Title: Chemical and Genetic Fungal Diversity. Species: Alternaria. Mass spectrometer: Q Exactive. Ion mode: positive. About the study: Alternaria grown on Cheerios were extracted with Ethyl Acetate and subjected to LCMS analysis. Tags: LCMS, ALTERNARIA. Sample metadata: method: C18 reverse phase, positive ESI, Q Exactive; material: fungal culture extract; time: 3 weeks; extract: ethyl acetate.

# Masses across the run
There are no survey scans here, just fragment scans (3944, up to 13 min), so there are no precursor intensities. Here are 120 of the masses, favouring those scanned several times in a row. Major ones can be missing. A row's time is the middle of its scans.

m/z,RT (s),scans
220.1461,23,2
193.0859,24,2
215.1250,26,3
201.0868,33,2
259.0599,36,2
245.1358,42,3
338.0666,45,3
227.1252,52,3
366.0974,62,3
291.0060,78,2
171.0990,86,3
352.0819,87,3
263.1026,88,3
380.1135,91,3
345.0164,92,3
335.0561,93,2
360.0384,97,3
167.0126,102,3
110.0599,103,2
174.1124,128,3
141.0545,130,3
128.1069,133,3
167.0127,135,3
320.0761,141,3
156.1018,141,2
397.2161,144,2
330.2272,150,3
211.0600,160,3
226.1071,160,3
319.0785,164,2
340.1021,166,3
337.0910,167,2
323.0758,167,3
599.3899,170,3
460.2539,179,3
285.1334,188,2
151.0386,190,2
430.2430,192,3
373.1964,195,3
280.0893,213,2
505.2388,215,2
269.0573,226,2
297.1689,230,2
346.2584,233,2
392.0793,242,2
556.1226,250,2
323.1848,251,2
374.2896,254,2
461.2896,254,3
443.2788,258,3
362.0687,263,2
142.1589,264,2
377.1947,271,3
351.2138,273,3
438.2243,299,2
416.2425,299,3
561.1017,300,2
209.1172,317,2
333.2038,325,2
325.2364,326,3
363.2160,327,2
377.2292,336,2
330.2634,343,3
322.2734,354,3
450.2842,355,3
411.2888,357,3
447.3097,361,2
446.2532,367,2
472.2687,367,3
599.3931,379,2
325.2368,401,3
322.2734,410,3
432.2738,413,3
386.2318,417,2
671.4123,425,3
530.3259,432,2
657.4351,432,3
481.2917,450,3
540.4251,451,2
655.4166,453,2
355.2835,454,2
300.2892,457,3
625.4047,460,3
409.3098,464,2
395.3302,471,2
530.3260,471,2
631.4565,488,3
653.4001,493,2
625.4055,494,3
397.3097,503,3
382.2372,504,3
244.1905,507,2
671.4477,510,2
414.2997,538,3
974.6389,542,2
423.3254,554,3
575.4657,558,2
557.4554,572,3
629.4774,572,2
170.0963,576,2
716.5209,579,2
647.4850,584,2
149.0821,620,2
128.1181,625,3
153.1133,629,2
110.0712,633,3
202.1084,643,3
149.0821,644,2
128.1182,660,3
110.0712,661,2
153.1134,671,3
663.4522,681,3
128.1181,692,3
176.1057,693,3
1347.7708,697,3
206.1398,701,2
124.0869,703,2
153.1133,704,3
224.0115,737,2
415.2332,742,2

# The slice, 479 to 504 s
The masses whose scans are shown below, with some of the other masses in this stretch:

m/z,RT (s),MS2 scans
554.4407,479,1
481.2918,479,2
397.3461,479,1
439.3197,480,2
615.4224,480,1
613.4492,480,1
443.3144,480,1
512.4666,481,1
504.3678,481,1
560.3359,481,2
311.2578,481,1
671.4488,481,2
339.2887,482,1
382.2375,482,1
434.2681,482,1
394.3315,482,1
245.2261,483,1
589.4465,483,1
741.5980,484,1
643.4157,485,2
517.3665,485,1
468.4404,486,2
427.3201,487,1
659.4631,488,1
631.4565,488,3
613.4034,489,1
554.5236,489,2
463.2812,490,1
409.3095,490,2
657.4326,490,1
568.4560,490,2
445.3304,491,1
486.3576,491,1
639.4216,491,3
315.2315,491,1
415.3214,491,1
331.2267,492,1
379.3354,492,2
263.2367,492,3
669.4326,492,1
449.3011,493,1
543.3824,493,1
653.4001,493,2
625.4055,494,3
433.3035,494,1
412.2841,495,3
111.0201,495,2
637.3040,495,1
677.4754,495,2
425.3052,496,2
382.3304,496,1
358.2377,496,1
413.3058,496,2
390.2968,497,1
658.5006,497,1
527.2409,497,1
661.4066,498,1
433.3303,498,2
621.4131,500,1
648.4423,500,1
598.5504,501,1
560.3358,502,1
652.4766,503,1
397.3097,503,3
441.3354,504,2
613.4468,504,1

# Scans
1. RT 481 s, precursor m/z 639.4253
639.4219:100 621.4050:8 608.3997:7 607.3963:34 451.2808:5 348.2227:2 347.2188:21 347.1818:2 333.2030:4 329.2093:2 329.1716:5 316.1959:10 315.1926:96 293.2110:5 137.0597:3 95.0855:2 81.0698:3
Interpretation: Likely formula C37H60O7 ([M+Na]+, ion C37H60NaO7+).
Peaks:
- 293.2110 C18H29O3+
- 315.1926 C18H28NaO3+
- 329.1716 C18H26NaO4+
- 333.2030 C18H30NaO4+
- 347.2188 C19H32NaO4+
- 451.2808 C27H40NaO4+
- 607.3963 C36H56NaO6+ (CH4O lost)
- 639.4219 C37H60NaO7+ precursor

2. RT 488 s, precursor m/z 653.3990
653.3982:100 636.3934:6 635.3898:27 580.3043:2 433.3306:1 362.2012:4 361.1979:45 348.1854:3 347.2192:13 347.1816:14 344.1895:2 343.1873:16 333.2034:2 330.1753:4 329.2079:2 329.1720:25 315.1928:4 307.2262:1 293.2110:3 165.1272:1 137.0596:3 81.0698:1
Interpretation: Likely formula C37H58O8 ([M+Na]+, ion C37H58NaO8+).
Peaks:
- 137.0596 C8H9O2+
- 293.2110 C18H29O3+
- 315.1928 C18H28NaO3+
- 329.1720 C18H26NaO4+
- 329.2079 C19H30NaO3+
- 333.2034 C18H30NaO4+
- 343.1873 C19H28NaO4+
- 347.1816 C18H28NaO5+
- 347.2192 C19H32NaO4+
- 361.1979 C19H30NaO5+
- 635.3898 C37H56NaO7+ (H2O lost)
- 653.3982 C37H58NaO8+ precursor

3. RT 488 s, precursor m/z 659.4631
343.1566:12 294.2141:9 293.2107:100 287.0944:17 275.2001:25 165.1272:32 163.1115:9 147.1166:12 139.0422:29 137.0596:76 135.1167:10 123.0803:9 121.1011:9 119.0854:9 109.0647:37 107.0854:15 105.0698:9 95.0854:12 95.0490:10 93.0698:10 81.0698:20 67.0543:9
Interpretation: Small ions: 165.1272 C11H17O+, 163.1115 C11H15O+, 147.1166 C11H15+, 135.1167 C10H15+, 123.0803 C8H11O+, 119.0854 C9H11+, 109.0647 C7H9O+, 107.0854 C8H11+, 105.0698 C8H9+, 95.0854 C7H11+, 95.0490 C6H7O+, 93.0698 C7H9+, 81.0698 C6H9+, 67.0543 C5H7+. Ranked ion formulas (unconfirmed): C38H63N2O7+, score 0.18.

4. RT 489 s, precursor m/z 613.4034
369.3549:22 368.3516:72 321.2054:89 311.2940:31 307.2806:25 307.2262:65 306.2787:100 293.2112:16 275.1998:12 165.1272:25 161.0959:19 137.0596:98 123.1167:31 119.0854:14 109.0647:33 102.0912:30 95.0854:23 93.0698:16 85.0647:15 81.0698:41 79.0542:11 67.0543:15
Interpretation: Small ions: 165.1272 C11H17O+, 123.1167 C9H15+, 119.0854 C9H11+, 109.0647 C7H9O+, 102.0912 C5H12NO+, 95.0854 C7H11+, 93.0698 C7H9+, 85.0647 C5H9O+, 81.0698 C6H9+, 79.0542 C6H7+, 67.0543 C5H7+. Ranked ion formulas (unconfirmed): C36H57N2O4S+, score 0.17; C30H58N2NaO9+, score 0.10.

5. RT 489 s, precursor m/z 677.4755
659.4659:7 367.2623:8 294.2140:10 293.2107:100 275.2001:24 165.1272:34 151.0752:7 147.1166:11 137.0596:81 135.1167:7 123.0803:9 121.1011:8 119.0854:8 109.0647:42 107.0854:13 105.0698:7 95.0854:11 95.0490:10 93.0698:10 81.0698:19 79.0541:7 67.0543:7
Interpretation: Ranked ion formulas (unconfirmed): C43H65O6+, score 0.73. If right, neutral C43H64O6, [M+H]+. If C43H65O6+: assigned product ions: 659.4659 C43H63O5+, 367.2623 C25H35O2+, 293.2107 C18H29O3+, 275.2001 C18H27O2+, 165.1272 C11H17O+, 151.0752 C9H11O2+, 147.1166 C11H15+, 137.0596 C8H9O2+, 135.1167 C10H15+, 123.0803 C8H11O+, 119.0854 C9H11+, 109.0647 C7H9O+, 107.0854 C8H11+, 105.0698 C8H9+, 95.0854 C7H11+, 95.0490 C6H7O+, 93.0698 C7H9+, 81.0698 C6H9+, 79.0541 C6H7+, 67.0543 C5H7+.

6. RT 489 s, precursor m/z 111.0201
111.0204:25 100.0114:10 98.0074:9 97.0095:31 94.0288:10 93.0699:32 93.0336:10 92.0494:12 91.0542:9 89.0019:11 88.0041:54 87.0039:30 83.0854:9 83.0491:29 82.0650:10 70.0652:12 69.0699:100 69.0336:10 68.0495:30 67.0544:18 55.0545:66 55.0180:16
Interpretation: Small ions: 55.0180 C3H3O+.

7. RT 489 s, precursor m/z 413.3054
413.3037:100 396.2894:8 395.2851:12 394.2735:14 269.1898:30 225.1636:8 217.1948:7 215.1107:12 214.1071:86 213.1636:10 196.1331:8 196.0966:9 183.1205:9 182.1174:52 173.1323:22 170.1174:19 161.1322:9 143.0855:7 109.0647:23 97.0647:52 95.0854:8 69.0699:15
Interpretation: Best ion formula, uncertain: C27H41O3+.

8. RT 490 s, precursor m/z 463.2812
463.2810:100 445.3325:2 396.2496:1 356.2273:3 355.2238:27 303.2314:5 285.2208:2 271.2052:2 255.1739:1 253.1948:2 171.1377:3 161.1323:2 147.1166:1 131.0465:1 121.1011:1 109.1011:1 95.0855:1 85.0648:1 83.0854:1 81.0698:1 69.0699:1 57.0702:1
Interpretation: Likely formula C28H40O4 ([M+Na]+, ion C28H40NaO4+).
Possible structures for C28H40O4 [M+Na]+ (probability):
- Jiangxienone, CC(C)C(C)C=CC(C)C1CCC2C(=CC(=O)OC3(C)CCC=CC3=O)C(=O)CCC21C, p=43%
- something else, p=57%
Peaks:
- 161.1323 C12H17+
- 171.1377 C10H19O2+
- 253.1948 C19H25+
- 271.2052 C19H27O+
- 285.2208 C20H29O+
- 303.2314 C20H31O2+
- 355.2238 C21H32NaO3+
- 463.2810 C28H40NaO4+ precursor

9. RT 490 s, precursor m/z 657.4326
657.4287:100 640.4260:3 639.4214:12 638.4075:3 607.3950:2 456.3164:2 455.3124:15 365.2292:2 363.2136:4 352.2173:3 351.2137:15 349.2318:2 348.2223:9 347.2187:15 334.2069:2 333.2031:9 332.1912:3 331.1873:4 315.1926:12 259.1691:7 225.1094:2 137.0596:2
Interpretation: Neutral losses: H2O to 639.4214.

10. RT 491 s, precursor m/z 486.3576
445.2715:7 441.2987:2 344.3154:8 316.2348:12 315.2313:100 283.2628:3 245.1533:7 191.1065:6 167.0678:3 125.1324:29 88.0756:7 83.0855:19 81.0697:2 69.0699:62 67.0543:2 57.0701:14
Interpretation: Best ion formula, uncertain: C30H48NO4+.
Peaks:
- 57.0701 C4H9+
- 69.0699 C5H9+
- 83.0855 C6H11+
- 125.1324 C9H17+
- 191.1065 C12H15O2+
- 245.1533 C16H21O2+
- 315.2313 C21H31O2+
- 344.3154 C20H42NO3+

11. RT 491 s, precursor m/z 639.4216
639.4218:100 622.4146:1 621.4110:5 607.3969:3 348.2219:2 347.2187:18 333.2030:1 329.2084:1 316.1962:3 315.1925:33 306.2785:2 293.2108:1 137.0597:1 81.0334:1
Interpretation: Likely formula C37H60O7 ([M+Na]+, ion C37H60NaO7+).
Peaks:
- 315.1925 C18H28NaO3+
- 347.2187 C19H32NaO4+
- 607.3969 C36H56NaO6+ (CH4O lost)
- 621.4110 C37H58NaO6+ (H2O lost)
- 639.4218 C37H60NaO7+ precursor

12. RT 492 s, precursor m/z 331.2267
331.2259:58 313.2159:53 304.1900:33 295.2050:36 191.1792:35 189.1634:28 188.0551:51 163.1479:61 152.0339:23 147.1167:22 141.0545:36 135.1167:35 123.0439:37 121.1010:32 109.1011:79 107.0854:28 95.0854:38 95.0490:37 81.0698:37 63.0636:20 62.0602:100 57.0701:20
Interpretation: Likely formula C21H30O3 ([M+H]+, ion C21H31O3+). Likely class: Prenol lipids.
Peaks:
- 57.0701 C4H9+
- 81.0698 C6H9+
- 95.0490 C6H7O+
- 95.0854 C7H11+
- 107.0854 C8H11+
- 109.1011 C8H13+
- 123.0439 C7H7O2+
- 135.1167 C10H15+
- 141.0545 C7H9O3+
- 147.1167 C11H15+
- 163.1479 C12H19+
- 189.1634 C14H21+
- 191.1792 C14H23+
- 295.2050 C21H27O+ (2 H2O lost)
- 313.2159 C21H29O2+ (H2O lost)
- 331.2259 C21H31O3+ precursor

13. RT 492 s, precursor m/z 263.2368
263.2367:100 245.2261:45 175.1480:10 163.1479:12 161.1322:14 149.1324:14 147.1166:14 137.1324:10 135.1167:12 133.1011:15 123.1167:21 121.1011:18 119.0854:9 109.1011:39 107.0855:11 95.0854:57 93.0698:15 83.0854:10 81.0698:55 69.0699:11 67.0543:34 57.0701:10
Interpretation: Ion formula C18H31O+; adduct and structure open. Likely class: Fatty Acyls.
Peaks:
- 57.0701 C4H9+
- 67.0543 C5H7+
- 69.0699 C5H9+
- 81.0698 C6H9+
- 83.0854 C6H11+
- 93.0698 C7H9+
- 95.0854 C7H11+
- 107.0855 C8H11+
- 109.1011 C8H13+
- 119.0854 C9H11+
- 123.1167 C9H15+
- 133.1011 C10H13+
- 135.1167 C10H15+
- 137.1324 C10H17+
- 147.1166 C11H15+
- 149.1324 C11H17+
- 161.1322 C12H17+
- 163.1479 C12H19+
- 175.1480 C13H19+ (C5H12O lost)
- 245.2261 C18H29+ (H2O lost)
- 263.2367 C18H31O+ precursor

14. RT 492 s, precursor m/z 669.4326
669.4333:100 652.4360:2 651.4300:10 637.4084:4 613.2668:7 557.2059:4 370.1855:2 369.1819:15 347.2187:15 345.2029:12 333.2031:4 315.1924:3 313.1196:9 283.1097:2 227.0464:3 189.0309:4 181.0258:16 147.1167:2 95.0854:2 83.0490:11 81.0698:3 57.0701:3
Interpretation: Best ion formula, uncertain: C38H62NaO8+.
Peaks:
- 57.0701 C4H9+
- 81.0698 C6H9+
- 83.0490 C5H7O+
- 95.0854 C7H11+
- 147.1167 C11H15+
- 181.0258 C10H6NaO2+
- 315.1924 C18H28NaO3+
- 333.2031 C18H30NaO4+
- 345.2029 C19H30NaO4+
- 347.2187 C19H32NaO4+
- 637.4084 C37H58NaO7+ (CH4O lost)
- 669.4333 C38H62NaO8+ precursor

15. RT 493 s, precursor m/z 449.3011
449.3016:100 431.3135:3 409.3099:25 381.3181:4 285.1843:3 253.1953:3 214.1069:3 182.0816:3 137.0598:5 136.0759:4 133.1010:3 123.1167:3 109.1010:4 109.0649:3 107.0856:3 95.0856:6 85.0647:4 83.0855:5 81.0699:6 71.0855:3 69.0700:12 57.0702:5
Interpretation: Best ion formula, uncertain: C28H42NaO3+. Another ion of the same compound would help confirm this.
Peaks:
- 57.0702 C4H9+
- 69.0700 C5H9+
- 71.0855 C5H11+
- 81.0699 C6H9+
- 83.0855 C6H11+
- 85.0647 C5H9O+
- 95.0856 C7H11+
- 107.0856 C8H11+
- 109.0649 C7H9O+
- 109.1010 C8H13+
- 123.1167 C9H15+
- 133.1010 C10H13+
- 137.0598 C8H9O2+
- 253.1953 C19H25+
- 285.1843 C19H25O2+
- 409.3099 C28H41O2+ (HNaO lost)
- 449.3016 C28H42NaO3+ precursor

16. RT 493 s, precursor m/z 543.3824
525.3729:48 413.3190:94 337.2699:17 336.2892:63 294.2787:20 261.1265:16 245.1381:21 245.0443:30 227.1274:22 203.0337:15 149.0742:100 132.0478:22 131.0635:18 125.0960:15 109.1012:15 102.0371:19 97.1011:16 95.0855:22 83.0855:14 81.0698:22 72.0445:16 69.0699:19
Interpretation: Likely formula C29H54N2O5S ([M+H]+, ion C29H55N2O5S+).
Possible structures for C29H54N2O5S [M+H]+ (probability):
- CCCCCCCCC=CCCCCCCCC(=O)SCCNC(=O)CCNC(=O)C(O)C(C)(C)CO (in silico), p=11%
- something else, p=89%
Peaks:
- 69.0699 C5H9+
- 72.0445 C3H6NO+
- 81.0698 C6H9+
- 83.0855 C6H11+
- 95.0855 C7H11+
- 97.1011 C7H13+
- 102.0371 C4H8NS+
- 109.1012 C8H13+
- 125.0960 C8H13O+
- 131.0635 C5H11N2S+
- 132.0478 C5H10NOS+
- 149.0742 C5H13N2OS+
- 203.0337 C11H7O4+
- 227.1274 C12H19O4+
- 245.1381 C12H21O5+
- 294.2787 C19H36NO+
- 336.2892 C21H38NO2+
- 337.2699 C16H37N2O5+
- 413.3190 C23H45N2O2S+
- 525.3729 C29H53N2O4S+ (H2O lost)

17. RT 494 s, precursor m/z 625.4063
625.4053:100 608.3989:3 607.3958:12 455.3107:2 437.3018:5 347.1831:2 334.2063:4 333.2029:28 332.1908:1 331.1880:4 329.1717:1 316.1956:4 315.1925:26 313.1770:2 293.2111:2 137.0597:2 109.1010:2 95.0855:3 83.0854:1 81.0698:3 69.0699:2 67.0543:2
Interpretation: Best ion formula, uncertain: C36H58NaO7+. Another ion of the same compound would help confirm this.
Peaks:
- 67.0543 C5H7+
- 69.0699 C5H9+
- 81.0698 C6H9+
- 83.0854 C6H11+
- 95.0855 C7H11+
- 109.1010 C8H13+
- 137.0597 C8H9O2+
- 293.2111 C18H29O3+
- 313.1770 C18H26NaO3+
- 315.1925 C18H28NaO3+
- 329.1717 C18H26NaO4+
- 331.1880 C18H28NaO4+
- 333.2029 C18H30NaO4+
- 347.1831 C18H28NaO5+
- 437.3018 C27H42NaO3+
- 607.3958 C36H56NaO6+ (H2O lost)
- 625.4053 C36H58NaO7+ precursor

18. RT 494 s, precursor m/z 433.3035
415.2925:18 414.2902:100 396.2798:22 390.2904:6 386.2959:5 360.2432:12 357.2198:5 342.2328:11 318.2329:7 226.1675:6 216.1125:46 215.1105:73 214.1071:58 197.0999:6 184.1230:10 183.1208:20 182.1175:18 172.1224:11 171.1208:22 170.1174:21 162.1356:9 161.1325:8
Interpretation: Small ions: 170.1174 C9H16NO2+, 161.1325 C12H17+.

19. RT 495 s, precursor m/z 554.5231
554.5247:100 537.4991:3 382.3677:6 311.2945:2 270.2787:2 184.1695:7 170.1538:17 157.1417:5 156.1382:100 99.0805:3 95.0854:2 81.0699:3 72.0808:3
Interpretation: Small ions: 170.1538 C10H20NO+, 156.1382 C9H18NO+. Ranked ion formulas (unconfirmed): C33H68N3O3+, score 0.30.

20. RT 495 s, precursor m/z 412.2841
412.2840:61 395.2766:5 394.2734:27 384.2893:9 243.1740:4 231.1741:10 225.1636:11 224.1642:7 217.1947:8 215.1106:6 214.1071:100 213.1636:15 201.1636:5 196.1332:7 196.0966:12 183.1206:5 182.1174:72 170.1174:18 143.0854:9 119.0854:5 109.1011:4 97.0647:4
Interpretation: Ion formula C26H38NO3+; adduct and structure open. Likely class: Prenol lipids.
Peaks:
- 97.0647 C6H9O+
- 109.1011 C8H13+
- 119.0854 C9H11+
- 143.0854 C11H11+
- 170.1174 C9H16NO2+
- 182.1174 C10H16NO2+
- 196.0966 C10H14NO3+
- 196.1332 C11H18NO2+
- 201.1636 C15H21+
- 213.1636 C16H21+
- 217.1947 C16H25+
- 224.1642 C13H22NO2+
- 225.1636 C17H21+
- 231.1741 C16H23O+
- 243.1740 C17H23O+
- 384.2893 C25H38NO2+ (CO lost)
- 394.2734 C26H36NO2+ (H2O lost)
- 412.2840 C26H38NO3+ precursor

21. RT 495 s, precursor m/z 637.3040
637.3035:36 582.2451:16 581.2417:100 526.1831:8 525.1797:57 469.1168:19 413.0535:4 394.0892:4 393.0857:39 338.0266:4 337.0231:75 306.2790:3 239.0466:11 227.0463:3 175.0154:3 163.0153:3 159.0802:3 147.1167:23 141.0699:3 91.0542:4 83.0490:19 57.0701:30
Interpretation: [M+H]+ of C33H50O8P2; best candidate, uncertain: CC(C)(C)c1ccc(OP2(=O)OCC3(CO2)COP(=O)(Oc2ccc(C(C)(C)C)cc2C(C)(C)C)OC3)c(C(C)(C)C)c1. Likely class: Organic phosphoric acids and derivatives.
Possible structures for C33H50O8P2 [M+H]+ (probability):
- CC(C)(C)c1ccc(OP2(=O)OCC3(CO2)COP(=O)(Oc2ccc(C(C)(C)C)cc2C(C)(C)C)OC3)c(C(C)(C)C)c1, p=64%
- something else, p=36%
Peaks:
- 57.0701 C4H9+
- 83.0490 C5H7O+
- 147.1167 C11H15+
- 239.0466 C11H12O4P+
- 337.0231 C11H15O8P2+
- 393.0857 C15H23O8P2+
- 469.1168 C21H27O8P2+
- 525.1797 C25H35O8P2+
- 581.2417 C29H43O8P2+ (C4H8 lost)
- 637.3035 C33H51O8P2+ precursor

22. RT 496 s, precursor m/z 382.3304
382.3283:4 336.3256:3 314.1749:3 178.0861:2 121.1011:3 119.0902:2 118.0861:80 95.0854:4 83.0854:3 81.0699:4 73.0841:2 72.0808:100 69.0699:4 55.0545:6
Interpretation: Tentatively the lipid FA 18:1 amide of valine (C23H43NO3, [M+H]+).
Peaks:
- 55.0545 C4H7+
- 72.0808 C4H10N+
- 81.0699 C6H9+
- 118.0861 C5H12NO2+
- 382.3283 C23H44NO3+ precursor

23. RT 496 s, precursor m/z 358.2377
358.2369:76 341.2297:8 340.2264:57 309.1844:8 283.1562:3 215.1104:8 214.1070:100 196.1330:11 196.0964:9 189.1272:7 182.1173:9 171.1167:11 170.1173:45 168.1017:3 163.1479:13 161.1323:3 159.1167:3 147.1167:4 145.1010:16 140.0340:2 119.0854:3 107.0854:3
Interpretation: Neutral losses: H2O to 340.2264. Small ions: 171.1167 C13H15+, 170.1173 C9H16NO2+, 163.1479 C12H19+, 145.1010 C11H13+.

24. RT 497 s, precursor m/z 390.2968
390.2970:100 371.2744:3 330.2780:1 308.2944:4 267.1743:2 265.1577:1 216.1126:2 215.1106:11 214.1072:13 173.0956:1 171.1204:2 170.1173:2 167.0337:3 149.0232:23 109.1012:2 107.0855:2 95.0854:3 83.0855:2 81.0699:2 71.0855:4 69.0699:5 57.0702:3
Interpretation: Best ion formula, uncertain: C22H41NNaO3+.

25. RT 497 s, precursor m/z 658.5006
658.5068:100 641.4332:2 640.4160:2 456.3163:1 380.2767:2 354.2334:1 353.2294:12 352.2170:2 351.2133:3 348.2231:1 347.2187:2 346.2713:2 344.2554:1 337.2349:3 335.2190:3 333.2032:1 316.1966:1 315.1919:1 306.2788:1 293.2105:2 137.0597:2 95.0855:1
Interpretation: Small ions: 137.0597 C8H9O2+, 95.0855 C7H11+.

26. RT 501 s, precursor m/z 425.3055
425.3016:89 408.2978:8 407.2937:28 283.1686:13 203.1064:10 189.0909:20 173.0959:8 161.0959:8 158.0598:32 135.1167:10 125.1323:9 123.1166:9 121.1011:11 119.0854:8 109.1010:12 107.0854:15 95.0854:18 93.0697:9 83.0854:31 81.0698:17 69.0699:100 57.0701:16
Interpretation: Small ions: 135.1167 C10H15+, 125.1323 C9H17+, 123.1166 C9H15+, 119.0854 C9H11+, 109.1010 C8H13+, 107.0854 C8H11+, 95.0854 C7H11+, 93.0697 C7H9+, 83.0854 C6H11+, 81.0698 C6H9+, 69.0699 C5H9+, 57.0701 C4H9+.

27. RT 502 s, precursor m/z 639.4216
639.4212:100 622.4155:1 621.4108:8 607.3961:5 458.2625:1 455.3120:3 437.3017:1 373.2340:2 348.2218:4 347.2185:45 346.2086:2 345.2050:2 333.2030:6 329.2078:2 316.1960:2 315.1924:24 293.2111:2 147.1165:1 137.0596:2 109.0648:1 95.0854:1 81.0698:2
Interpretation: Likely formula C37H60O7 ([M+Na]+, ion C37H60NaO7+).
Peaks:
- 137.0596 C8H9O2+
- 315.1924 C18H28NaO3+
- 333.2030 C18H30NaO4+
- 347.2185 C19H32NaO4+
- 373.2340 C21H34NaO4+
- 455.3120 C27H44NaO4+
- 607.3961 C36H56NaO6+ (CH4O lost)
- 621.4108 C37H58NaO6+ (H2O lost)
- 639.4212 C37H60NaO7+ precursor

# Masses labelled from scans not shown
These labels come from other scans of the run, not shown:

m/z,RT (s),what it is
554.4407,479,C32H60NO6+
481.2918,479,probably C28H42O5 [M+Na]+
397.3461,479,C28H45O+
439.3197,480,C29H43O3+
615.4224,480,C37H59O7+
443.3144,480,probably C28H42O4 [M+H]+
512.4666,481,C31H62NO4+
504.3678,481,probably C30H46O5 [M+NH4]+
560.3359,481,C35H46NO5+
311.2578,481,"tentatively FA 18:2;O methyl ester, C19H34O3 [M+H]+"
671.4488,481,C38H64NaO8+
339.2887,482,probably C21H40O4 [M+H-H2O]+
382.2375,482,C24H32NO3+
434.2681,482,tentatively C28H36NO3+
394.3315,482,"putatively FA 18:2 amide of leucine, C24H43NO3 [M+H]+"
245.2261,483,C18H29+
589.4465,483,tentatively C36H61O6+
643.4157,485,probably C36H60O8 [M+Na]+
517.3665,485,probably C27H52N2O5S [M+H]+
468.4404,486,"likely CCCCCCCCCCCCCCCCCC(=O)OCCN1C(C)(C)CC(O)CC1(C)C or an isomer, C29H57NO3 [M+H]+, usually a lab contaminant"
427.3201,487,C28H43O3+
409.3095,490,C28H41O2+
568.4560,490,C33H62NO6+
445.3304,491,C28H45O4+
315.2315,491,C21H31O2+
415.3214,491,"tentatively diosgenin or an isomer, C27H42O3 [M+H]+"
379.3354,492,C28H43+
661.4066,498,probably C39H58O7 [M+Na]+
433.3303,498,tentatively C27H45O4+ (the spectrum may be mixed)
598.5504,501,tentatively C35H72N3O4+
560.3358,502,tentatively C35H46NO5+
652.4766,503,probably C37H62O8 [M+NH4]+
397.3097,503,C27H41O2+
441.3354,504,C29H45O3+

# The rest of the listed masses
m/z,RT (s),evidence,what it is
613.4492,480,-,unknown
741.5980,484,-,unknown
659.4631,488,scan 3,unknown
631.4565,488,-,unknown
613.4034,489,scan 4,unknown
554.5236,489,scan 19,unknown
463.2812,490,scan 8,probably C28H40O4 [M+Na]+
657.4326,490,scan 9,unknown
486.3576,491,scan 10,tentatively C30H48NO4+
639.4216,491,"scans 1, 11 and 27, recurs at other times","probably C37H60O7 [M+Na]+ (perhaps background, or a peak's tail)"
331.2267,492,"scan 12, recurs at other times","probably C21H30O3 [M+H]+ (perhaps background, or a peak's tail)"
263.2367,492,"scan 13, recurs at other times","C18H31O+ (perhaps background, or a peak's tail)"
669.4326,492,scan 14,tentatively C38H62NaO8+
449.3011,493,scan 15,tentatively C28H42NaO3+
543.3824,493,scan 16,probably C29H54N2O5S [M+H]+
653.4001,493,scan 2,probably C37H58O8 [M+Na]+
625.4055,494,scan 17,tentatively C36H58NaO7+
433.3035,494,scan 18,unknown
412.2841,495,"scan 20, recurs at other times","C26H38NO3+ (perhaps background, or a peak's tail)"
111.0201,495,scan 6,unknown
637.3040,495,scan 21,"tentatively CC(C)(C)c1ccc(OP2(=O)OCC3(CO2)COP(=O)(Oc2ccc(C(C)(C)C)cc2C(C)(C)C)OC3)c(C(C)(C)C)c1, C33H50O8P2 [M+H]+, usually a lab contaminant"
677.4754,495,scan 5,unknown
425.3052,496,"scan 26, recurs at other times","unknown (perhaps background, or a peak's tail)"
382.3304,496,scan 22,"tentatively FA 18:1 amide of valine, C23H43NO3 [M+H]+"
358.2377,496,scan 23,unknown
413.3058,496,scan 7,tentatively C27H41O3+
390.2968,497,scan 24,tentatively C22H41NNaO3+
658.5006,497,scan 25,unknown
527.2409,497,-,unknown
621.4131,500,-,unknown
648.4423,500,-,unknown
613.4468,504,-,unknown